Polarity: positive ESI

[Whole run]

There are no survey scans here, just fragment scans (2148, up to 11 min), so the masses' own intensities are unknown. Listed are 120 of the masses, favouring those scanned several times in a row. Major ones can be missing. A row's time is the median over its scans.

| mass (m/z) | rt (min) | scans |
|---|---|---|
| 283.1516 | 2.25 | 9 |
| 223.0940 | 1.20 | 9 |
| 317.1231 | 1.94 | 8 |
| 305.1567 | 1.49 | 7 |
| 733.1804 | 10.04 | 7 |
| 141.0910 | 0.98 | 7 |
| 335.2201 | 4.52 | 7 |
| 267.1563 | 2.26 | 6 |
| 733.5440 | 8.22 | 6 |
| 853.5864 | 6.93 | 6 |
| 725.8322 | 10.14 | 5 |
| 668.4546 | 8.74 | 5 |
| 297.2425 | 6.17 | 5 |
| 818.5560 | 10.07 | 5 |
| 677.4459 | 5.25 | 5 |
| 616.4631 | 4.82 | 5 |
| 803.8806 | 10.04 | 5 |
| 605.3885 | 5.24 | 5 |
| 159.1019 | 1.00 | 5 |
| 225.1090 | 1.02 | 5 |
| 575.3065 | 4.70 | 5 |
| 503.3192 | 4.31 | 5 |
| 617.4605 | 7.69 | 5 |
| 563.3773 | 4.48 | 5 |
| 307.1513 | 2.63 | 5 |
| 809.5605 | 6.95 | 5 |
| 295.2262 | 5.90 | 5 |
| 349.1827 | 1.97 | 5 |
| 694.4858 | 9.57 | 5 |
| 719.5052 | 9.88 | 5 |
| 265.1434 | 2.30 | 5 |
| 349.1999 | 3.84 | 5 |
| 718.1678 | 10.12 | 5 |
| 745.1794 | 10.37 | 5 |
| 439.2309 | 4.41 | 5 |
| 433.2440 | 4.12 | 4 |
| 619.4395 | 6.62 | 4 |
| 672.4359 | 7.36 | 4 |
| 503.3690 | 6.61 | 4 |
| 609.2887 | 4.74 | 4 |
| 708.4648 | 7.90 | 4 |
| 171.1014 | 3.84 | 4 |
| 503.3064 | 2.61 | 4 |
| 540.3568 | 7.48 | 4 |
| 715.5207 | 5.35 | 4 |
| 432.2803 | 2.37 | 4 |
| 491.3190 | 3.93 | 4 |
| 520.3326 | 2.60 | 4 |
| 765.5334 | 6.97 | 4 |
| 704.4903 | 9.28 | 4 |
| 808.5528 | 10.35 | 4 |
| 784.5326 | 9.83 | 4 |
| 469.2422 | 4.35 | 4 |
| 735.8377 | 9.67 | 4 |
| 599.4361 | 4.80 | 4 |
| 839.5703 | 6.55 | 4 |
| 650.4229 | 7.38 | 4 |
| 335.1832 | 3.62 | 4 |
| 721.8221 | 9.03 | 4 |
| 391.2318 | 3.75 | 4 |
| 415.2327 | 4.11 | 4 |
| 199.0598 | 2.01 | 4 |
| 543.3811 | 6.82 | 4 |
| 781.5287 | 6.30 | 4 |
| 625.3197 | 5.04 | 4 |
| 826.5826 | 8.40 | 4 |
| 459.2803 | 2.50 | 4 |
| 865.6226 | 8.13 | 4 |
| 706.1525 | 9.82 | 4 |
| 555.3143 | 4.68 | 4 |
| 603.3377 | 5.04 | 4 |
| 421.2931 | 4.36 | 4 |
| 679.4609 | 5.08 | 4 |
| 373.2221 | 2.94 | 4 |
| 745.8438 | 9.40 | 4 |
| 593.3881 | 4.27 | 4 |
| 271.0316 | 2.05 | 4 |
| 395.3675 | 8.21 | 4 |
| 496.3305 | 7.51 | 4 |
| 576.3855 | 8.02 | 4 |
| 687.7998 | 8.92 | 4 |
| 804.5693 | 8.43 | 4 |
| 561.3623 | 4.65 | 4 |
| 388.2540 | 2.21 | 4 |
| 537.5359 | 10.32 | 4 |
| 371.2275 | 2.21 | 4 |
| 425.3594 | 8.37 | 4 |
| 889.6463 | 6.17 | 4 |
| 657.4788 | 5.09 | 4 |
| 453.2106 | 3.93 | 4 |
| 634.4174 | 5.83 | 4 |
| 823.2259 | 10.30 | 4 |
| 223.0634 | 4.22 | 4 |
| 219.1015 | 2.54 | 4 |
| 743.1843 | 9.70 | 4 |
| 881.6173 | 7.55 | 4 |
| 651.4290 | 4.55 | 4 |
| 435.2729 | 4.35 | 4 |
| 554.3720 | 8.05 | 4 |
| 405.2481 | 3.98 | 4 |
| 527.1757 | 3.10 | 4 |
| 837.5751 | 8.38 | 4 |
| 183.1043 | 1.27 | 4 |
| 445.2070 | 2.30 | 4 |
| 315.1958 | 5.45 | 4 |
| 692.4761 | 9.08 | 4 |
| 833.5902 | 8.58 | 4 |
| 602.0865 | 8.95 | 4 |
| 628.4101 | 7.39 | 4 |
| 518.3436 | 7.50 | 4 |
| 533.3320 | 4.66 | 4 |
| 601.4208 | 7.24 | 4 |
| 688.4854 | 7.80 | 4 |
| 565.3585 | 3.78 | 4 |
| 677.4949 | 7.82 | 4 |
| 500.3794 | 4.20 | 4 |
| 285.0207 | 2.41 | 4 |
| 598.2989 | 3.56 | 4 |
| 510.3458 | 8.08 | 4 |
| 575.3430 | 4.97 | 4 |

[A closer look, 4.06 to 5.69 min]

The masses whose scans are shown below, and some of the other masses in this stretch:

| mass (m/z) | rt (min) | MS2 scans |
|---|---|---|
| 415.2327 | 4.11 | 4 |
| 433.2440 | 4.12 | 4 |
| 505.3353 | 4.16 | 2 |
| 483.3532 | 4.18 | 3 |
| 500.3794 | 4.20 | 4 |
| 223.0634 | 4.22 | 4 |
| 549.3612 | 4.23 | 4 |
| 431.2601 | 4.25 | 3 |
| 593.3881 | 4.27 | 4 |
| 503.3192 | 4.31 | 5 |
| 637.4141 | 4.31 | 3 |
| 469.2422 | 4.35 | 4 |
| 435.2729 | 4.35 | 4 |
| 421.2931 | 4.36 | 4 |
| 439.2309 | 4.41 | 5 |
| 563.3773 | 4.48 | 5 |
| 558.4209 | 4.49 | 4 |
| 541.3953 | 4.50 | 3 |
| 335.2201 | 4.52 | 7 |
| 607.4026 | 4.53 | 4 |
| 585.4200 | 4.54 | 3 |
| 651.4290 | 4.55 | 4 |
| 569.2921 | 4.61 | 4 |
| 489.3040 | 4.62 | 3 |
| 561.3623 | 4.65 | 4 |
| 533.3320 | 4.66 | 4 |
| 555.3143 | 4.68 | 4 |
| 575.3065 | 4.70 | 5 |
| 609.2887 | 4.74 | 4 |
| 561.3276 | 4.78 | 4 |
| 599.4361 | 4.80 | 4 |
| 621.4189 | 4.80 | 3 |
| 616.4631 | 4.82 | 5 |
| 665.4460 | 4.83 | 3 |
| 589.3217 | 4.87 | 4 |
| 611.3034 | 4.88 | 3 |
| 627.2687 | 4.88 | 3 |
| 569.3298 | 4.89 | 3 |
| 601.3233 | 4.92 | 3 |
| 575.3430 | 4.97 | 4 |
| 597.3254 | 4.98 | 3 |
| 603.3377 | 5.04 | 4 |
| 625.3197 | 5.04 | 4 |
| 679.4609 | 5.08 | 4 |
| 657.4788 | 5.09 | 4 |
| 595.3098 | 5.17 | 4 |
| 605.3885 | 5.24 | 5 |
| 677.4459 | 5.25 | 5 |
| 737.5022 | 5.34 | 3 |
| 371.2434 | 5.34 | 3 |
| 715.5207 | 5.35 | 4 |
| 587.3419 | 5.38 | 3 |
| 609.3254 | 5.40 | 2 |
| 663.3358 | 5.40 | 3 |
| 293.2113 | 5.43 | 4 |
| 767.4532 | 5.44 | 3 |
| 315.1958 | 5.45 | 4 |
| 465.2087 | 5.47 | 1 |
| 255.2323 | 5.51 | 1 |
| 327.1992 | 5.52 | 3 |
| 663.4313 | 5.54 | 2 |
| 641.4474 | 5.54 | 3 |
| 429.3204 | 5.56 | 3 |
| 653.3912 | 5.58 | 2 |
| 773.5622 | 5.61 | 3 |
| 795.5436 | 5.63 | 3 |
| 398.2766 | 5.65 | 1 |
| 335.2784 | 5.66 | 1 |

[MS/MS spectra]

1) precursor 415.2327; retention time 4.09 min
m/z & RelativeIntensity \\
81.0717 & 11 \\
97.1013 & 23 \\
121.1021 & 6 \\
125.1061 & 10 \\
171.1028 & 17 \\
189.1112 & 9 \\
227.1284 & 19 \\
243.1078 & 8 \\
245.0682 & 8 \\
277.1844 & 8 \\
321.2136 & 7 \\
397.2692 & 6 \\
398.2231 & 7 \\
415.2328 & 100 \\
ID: Ion formula probably C21H35O8+.

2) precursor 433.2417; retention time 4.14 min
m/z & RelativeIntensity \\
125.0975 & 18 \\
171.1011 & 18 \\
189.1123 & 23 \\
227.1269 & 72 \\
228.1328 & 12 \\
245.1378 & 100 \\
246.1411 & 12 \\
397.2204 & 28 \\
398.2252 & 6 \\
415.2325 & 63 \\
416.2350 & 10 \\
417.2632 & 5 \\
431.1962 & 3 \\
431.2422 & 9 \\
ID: Ion formula probably C21H37O9+.
Peaks:
  171.1011 = C9H15O3+
  189.1123 = C9H17O4+
  227.1269 = C12H19O4+
  245.1378 = C12H21O5+ loss of C9H16O4
  397.2204 = C21H33O7+ loss of 2 H2O
  415.2325 = C21H35O8+ loss of H2O

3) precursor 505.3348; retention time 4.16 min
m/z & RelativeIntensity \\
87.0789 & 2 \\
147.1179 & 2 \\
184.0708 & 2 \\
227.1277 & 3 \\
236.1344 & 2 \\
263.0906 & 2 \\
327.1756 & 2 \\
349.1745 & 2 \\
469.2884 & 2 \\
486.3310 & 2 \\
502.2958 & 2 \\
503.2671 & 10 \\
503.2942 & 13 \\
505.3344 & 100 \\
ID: The ion is C24H50NaO9+. Another ion of the same compound would help confirm this.

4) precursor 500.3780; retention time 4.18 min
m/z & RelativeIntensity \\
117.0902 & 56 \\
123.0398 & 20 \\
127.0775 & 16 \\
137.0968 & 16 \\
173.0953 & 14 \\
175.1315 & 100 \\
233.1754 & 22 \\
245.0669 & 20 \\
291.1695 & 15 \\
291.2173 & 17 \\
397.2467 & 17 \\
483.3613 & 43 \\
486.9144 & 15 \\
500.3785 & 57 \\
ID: Ion formula probably C24H54NO9+. This scan alone may not settle the call.

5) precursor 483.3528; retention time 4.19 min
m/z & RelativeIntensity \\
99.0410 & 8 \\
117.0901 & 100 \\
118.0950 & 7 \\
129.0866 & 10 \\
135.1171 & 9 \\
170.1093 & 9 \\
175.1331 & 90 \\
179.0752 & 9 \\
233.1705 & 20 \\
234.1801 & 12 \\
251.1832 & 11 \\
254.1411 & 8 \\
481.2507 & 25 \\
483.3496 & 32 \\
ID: Likely PPG (8), CC(O)COC(C)COC(C)COC(C)COC(C)COC(C)COC(C)COC(C)CO (C24H50O9, [M+H]+).
Possible structures for C24H50O9 [M+H]+ (probability):
  0.82 PPG (8), CC(O)COC(C)COC(C)COC(C)COC(C)COC(C)COC(C)COC(C)CO
  0.04 CC(O)COC(C)COC(C)COC(C)COCC(C)OCC(C)OCC(C)OCC(C)O
  0.14 none of these
Peaks:
  117.0901 = C6H13O2+
  135.1171 = C10H15+
  175.1331 = C9H19O3+
  483.3496 = precursor

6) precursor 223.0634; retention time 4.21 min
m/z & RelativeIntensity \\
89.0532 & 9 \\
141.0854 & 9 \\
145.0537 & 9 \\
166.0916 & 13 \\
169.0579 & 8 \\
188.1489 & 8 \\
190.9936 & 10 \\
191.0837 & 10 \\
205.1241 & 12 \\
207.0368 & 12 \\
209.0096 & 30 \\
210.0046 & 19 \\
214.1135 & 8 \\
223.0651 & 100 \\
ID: Likely siloxane background ion. This scan alone may not settle the call.

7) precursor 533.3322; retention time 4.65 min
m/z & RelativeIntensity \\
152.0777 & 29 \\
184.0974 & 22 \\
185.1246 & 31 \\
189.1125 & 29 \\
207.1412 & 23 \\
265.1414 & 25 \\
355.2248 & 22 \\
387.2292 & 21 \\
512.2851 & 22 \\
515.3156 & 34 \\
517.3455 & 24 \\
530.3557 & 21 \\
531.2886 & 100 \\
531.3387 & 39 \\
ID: Ion formula probably C27H49O10+. This scan alone may not settle the call.

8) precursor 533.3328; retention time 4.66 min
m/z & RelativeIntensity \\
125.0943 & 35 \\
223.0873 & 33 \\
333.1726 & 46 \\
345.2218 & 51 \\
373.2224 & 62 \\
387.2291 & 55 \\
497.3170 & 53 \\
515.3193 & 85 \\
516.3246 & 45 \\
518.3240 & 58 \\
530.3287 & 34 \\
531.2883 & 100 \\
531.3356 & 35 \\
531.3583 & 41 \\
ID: Formula: undetermined. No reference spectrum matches.

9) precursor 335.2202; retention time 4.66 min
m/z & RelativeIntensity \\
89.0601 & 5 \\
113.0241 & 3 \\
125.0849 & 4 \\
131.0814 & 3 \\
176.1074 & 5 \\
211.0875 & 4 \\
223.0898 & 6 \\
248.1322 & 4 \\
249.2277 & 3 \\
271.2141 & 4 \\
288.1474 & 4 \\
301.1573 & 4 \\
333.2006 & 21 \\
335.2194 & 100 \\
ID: Ion formula probably C20H31O4+. This scan alone may not settle the call.

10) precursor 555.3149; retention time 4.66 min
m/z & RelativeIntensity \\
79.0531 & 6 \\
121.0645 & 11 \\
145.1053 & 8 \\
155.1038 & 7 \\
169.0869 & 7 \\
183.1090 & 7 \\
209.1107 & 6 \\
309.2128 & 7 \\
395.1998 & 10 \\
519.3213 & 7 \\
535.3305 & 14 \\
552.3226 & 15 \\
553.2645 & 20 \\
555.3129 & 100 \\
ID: By mass alone: 121.0645 C8H9O+. Formula: undetermined. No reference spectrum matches.

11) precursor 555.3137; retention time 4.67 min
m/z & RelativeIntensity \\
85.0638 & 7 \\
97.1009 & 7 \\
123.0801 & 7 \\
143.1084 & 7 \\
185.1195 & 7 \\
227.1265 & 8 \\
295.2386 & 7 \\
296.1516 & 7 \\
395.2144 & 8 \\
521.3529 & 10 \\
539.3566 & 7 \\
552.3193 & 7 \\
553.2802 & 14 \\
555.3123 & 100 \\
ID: Ion formula probably C27H48NaO10+. Another ion of the same compound would help confirm this.

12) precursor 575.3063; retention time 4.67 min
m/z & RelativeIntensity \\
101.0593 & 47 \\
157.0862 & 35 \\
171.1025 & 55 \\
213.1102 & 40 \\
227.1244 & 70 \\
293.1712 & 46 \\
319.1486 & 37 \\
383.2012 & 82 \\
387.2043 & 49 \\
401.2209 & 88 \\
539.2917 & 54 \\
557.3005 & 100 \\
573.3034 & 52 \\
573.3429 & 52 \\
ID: Ion formula probably C28H47O12+. This scan alone may not settle the call. Much of the strong signal is not assigned to this ion.

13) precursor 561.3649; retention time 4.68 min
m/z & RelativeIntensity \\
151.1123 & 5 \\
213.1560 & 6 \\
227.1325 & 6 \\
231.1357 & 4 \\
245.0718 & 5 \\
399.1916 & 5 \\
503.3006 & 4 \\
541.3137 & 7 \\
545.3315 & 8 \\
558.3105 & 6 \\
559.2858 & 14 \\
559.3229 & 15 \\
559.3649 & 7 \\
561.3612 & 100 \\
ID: Formula: undetermined. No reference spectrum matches.

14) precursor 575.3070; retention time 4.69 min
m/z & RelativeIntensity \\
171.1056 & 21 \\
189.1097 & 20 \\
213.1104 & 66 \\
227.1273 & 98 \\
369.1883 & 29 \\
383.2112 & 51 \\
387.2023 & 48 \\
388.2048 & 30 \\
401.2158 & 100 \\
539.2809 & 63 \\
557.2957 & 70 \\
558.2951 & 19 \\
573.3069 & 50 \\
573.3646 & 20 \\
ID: Ion formula probably C28H47O12+. This scan alone may not settle the call.

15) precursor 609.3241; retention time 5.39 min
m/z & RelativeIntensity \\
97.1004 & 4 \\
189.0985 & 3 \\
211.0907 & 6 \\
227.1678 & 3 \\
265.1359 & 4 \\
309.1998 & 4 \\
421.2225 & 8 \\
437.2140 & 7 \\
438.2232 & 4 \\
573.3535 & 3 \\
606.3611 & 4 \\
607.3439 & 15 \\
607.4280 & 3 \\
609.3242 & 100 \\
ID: Ion formula probably C30H50NaO11+. Another ion of the same compound would help confirm this.

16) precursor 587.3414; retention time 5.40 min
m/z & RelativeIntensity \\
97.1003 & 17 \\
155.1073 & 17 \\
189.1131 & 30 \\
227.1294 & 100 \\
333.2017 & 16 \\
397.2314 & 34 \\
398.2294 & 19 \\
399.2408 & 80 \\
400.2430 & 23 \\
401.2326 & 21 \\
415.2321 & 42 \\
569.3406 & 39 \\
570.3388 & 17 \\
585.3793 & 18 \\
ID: Ion formula probably C30H51O11+. This scan alone may not settle the call.

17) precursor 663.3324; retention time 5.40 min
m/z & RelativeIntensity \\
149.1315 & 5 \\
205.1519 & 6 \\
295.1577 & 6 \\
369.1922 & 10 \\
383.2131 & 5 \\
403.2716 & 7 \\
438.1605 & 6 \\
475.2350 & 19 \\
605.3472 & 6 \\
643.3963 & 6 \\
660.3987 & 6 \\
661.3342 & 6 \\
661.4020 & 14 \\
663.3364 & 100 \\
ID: Ion formula probably C33H52NaO12+. This scan alone may not settle the call.

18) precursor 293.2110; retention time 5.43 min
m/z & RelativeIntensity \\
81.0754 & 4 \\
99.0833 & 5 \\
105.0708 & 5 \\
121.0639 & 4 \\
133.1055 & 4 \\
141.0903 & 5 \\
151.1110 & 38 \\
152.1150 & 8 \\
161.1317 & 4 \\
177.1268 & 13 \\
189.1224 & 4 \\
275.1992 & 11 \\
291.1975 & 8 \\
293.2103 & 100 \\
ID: The ion is C18H29O3+.
Possible structures for C18H28O3 [M+H]+ (probability):
  0.21 Mueggelone, CCC=CCC1OC1C=CC1CCCCCCCC(=O)O1
  0.03 12,13(S)-EOTrE, CCC=CCC1OC1=CC=CCCCCCCCC(=O)O
  0.76 none of these
Peaks:
  121.0639 = C8H9O+ loss of C10H20O2
  141.0903 = C8H13O2+ loss of C10H16O
  151.1110 = C10H15O+ loss of C8H14O2
  161.1317 = C12H17+ loss of C6H12O3
  177.1268 = C12H17O+ loss of C6H12O2
  275.1992 = C18H27O2+ loss of H2O
  293.2103 = precursor

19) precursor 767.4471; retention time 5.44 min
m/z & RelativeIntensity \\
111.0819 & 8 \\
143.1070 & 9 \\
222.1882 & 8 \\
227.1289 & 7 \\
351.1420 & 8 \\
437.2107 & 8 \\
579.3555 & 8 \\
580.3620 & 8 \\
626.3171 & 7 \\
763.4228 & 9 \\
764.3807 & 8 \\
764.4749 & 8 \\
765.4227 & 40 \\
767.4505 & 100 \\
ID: By mass alone: 143.1070 C8H15O2+. Formula: undetermined. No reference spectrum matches.

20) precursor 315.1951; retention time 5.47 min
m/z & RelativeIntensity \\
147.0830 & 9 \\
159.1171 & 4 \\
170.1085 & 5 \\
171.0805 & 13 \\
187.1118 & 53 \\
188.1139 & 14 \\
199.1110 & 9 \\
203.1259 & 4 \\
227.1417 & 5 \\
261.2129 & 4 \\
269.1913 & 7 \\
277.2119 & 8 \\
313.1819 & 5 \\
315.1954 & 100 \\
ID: [M+H]+ of C20H26O3; a weak lead is CC(C)c1ccc2c(c1)C(=O)CC1C(C)(C(=O)O)CCCC21C or something close to it.
Possible structures for C20H26O3 [M+H]+ (probability):
  0.43 CC(C)c1ccc2c(c1)C(=O)CC1C(C)(C(=O)O)CCCC21C
  0.04 CC(C)c1ccc2c(c1)C(=O)C(O)C1C(C)(C=O)CCCC21C
  0.53 none of these
Peaks:
  159.1171 = C12H15+ loss of C8H12O3
  171.0805 = C12H11O+ loss of C8H16O2
  187.1118 = C13H15O+ loss of C7H12O2
  199.1110 = C14H15O+ loss of C6H12O2
  227.1417 = C16H19O+ loss of C4H8O2
  315.1954 = precursor

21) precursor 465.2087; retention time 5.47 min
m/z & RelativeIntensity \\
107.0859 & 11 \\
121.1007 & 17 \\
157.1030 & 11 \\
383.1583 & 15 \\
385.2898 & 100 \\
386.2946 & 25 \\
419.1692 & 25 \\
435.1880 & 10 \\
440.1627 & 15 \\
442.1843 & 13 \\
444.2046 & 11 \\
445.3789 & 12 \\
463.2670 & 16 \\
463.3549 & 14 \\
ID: By mass alone: 121.1007 C9H13+, 107.0859 C8H11+. Formula: undetermined. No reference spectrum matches.

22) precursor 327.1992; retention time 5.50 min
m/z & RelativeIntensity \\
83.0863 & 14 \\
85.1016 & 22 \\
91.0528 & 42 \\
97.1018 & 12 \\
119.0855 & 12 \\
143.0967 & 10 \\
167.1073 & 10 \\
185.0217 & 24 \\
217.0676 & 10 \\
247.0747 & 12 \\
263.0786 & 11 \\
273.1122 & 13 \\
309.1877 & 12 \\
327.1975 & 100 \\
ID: Ion formula probably C18H31O3S+.

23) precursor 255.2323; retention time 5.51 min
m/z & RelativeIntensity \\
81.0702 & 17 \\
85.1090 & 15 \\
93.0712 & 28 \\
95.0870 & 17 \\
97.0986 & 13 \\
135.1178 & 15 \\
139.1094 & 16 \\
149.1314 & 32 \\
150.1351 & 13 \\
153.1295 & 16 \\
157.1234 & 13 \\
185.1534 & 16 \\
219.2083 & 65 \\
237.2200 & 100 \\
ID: A weak lead: FA 16:1, C16H30O2, [M+H]+.

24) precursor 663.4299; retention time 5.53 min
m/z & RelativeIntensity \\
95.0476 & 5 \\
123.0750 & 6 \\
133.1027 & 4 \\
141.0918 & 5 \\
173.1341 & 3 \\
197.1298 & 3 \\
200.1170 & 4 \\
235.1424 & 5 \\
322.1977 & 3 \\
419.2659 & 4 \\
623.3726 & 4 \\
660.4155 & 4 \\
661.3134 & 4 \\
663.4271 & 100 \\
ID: Ion formula probably C32H64NaO12+. Another ion of the same compound would help confirm this.

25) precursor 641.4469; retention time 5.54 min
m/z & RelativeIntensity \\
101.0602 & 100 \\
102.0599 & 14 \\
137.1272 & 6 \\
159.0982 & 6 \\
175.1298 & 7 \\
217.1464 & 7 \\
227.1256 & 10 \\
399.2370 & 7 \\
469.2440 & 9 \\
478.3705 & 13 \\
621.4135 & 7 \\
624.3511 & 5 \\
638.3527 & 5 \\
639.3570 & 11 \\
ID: Ion formula probably C32H65O12+.
Peaks:
  101.0602 = C5H9O2+

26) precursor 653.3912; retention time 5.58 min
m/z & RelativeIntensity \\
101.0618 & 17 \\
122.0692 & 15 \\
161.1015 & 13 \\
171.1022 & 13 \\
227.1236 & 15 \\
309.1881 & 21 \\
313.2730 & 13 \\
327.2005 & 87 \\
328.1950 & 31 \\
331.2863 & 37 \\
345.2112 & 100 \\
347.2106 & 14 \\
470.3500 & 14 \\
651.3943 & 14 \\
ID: The ion is C36H61O6S2+. This scan alone may not settle the call.

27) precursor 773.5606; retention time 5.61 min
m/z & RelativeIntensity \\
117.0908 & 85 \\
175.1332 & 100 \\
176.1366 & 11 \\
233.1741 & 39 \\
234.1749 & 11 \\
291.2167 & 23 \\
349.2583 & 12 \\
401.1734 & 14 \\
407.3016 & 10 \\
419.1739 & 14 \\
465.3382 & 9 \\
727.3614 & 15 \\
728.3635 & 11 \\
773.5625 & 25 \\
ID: [M+H]+ of C39H80O14; best candidate, uncertain: CC(O)COC(C)COC(C)COC(C)COC(C)COC(C)COC(C)COC(C)COC(C)COC(C)COC(C)COC(C)COC(C)CO.
Possible structures for C39H80O14 [M+H]+ (probability):
  0.66 CC(O)COC(C)COC(C)COC(C)COC(C)COC(C)COC(C)COC(C)COC(C)COC(C)COC(C)COC(C)COC(C)CO
  0.34 none of these
Peaks:
  117.0908 = C6H13O2+
  175.1332 = C9H19O3+
  233.1741 = C12H25O4+
  291.2167 = C15H31O5+
  349.2583 = C18H37O6+
  419.1739 = C15H31O13+
  773.5625 = precursor

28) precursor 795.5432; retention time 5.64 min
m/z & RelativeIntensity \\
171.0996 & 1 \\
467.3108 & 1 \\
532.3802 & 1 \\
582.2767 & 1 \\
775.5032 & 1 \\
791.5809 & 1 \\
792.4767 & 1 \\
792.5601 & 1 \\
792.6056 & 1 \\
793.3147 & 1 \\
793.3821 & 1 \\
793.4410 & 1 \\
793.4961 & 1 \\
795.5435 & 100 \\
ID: Comes out with scan 27, and together they fit one molecule, C39H80O14, as [M+H]+ there and [M+Na]+ here. That would make the ion C39H80NaO14+.

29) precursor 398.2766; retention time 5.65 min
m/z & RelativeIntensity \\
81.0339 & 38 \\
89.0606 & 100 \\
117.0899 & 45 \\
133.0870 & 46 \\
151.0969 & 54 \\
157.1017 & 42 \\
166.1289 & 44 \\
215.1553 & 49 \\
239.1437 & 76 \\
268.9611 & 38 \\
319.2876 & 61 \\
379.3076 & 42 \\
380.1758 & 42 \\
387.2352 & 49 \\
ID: By mass alone: 157.1017 C12H13+, 81.0339 C5H5O+. Formula: undetermined. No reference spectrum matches.

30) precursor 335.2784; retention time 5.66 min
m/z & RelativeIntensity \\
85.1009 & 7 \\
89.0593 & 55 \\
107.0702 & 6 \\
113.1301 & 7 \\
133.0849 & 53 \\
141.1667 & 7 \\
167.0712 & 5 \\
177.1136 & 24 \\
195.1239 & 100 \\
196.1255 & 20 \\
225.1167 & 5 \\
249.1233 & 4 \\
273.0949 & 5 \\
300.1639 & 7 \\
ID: Ion formula probably C18H39O5+. This scan alone may not settle the call.

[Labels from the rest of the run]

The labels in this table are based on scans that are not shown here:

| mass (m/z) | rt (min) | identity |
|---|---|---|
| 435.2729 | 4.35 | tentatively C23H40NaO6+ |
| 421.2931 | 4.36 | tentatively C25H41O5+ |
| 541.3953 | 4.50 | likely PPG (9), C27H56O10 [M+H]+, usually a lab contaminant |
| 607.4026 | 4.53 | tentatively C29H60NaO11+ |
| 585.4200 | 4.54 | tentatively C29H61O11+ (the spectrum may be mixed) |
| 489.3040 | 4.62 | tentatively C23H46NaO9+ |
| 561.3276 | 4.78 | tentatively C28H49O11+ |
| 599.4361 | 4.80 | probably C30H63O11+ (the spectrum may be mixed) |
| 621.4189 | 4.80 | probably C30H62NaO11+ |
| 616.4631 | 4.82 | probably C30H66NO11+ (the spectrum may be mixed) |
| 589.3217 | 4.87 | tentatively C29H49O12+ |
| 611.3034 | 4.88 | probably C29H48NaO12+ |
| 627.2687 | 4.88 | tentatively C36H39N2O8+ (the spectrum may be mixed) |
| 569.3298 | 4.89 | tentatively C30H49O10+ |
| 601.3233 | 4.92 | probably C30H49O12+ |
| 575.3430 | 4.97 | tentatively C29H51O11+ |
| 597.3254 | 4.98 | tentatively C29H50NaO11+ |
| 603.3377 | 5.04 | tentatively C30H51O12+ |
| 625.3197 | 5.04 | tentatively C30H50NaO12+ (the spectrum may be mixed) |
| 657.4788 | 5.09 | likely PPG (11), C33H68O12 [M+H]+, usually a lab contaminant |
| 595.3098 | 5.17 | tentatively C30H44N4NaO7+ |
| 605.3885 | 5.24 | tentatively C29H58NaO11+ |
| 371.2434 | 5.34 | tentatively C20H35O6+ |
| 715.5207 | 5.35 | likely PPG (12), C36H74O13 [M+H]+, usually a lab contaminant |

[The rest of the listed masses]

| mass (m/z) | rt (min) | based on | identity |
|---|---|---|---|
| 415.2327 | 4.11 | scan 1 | tentatively C21H35O8+ |
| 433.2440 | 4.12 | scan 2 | tentatively C21H37O9+ |
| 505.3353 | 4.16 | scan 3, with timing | probably [M+Na]+ of the molecule that gives 483.3532 (likely PPG (8)), usually a lab contaminant |
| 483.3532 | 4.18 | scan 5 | likely PPG (8), C24H50O9 [M+H]+, usually a lab contaminant |
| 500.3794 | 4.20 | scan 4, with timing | probably [M+NH4]+ of the molecule that gives 483.3532 (likely PPG (8)), usually a lab contaminant |
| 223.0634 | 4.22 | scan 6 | probably a siloxane background ion |
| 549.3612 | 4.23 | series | likely a PEG-type polymer or detergent, in a series 44.026 Da apart in neutral mass |
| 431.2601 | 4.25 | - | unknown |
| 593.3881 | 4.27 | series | likely a PEG-type polymer or detergent, in a series 44.026 Da apart in neutral mass |
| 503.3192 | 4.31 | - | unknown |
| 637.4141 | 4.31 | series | likely a PEG-type polymer or detergent, in a series 44.026 Da apart in neutral mass |
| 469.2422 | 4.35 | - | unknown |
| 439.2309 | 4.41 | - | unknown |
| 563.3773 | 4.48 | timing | probably [M+Na]+ of the molecule that gives 541.3953 (likely PPG (9)), usually a lab contaminant |
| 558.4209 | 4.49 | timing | probably [M+NH4]+ of the molecule that gives 541.3953 (likely PPG (9)), usually a lab contaminant |
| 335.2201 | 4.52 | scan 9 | tentatively C20H31O4+ |
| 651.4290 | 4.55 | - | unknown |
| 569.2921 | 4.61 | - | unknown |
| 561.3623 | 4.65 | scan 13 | unknown |
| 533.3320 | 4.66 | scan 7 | tentatively C27H49O10+ |
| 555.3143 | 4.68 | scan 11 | tentatively C27H48NaO10+ |
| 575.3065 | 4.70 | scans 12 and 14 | tentatively C28H47O12+ (the spectrum may be mixed) |
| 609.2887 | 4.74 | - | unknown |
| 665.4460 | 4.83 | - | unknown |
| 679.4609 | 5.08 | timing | probably [M+Na]+ of the molecule that gives 657.4788 (likely PPG (11)), usually a lab contaminant |
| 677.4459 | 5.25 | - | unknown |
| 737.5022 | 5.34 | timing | probably [M+Na]+ of the molecule that gives 715.5207 (likely PPG (12)), usually a lab contaminant |
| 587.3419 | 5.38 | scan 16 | tentatively C30H51O11+ |
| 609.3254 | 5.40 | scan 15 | tentatively C30H50NaO11+ |
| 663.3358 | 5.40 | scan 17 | tentatively C33H52NaO12+ |
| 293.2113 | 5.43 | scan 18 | C18H29O3+ |
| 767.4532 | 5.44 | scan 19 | unknown |
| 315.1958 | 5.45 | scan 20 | tentatively CC(C)c1ccc2c(c1)C(=O)CC1C(C)(C(=O)O)CCCC21C or an isomer, C20H26O3 [M+H]+ |
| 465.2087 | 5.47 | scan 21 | unknown |
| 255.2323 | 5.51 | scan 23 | tentatively FA 16:1, C16H30O2 [M+H]+ |
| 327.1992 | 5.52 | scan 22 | tentatively C18H31O3S+ |
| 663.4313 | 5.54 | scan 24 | tentatively C32H64NaO12+ |
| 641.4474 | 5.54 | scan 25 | tentatively C32H65O12+ |
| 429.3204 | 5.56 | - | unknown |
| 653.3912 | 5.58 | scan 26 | probably C36H61O6S2+ |
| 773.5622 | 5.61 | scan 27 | tentatively CC(O)COC(C)COC(C)COC(C)COC(C)COC(C)COC(C)COC(C)COC(C)COC(C)COC(C)COC(C)COC(C)CO, C39H80O14 [M+H]+, usually a lab contaminant |
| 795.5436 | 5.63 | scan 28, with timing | probably [M+Na]+ of the molecule that gives 773.5622 (C39H80O14), usually a lab contaminant |
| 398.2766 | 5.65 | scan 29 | unknown |
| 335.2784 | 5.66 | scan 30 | tentatively C18H39O5+ |

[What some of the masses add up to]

- At 4.18 min, 3 masses probably come from one molecule, likely PPG (8) (C24H50O9), usually a lab contaminant: 483.3532 [M+H]+, 505.3353 [M+Na]+ and 500.3794 [M+NH4]+.
- At 4.50 min, 3 masses probably come from one molecule, likely PPG (9) (C27H56O10), usually a lab contaminant: 541.3953 [M+H]+, 563.3773 [M+Na]+ and 558.4209 [M+NH4]+.
- At 5.09 min, 2 masses probably come from one molecule, likely PPG (11) (C33H68O12), usually a lab contaminant: 657.4788 [M+H]+ and 679.4609 [M+Na]+.
- At 5.35 min, 2 masses probably come from one molecule, likely PPG (12) (C36H74O13), usually a lab contaminant: 715.5207 [M+H]+ and 737.5022 [M+Na]+.
- At 5.61 min, 2 masses probably come from one molecule, tentatively CC(O)COC(C)COC(C)COC(C)COC(C)COC(C)COC(C)COC(C)COC(C)COC(C)COC(C)COC(C)COC(C)CO (C39H80O14), usually a lab contaminant: 773.5622 [M+H]+ and 795.5436 [M+Na]+.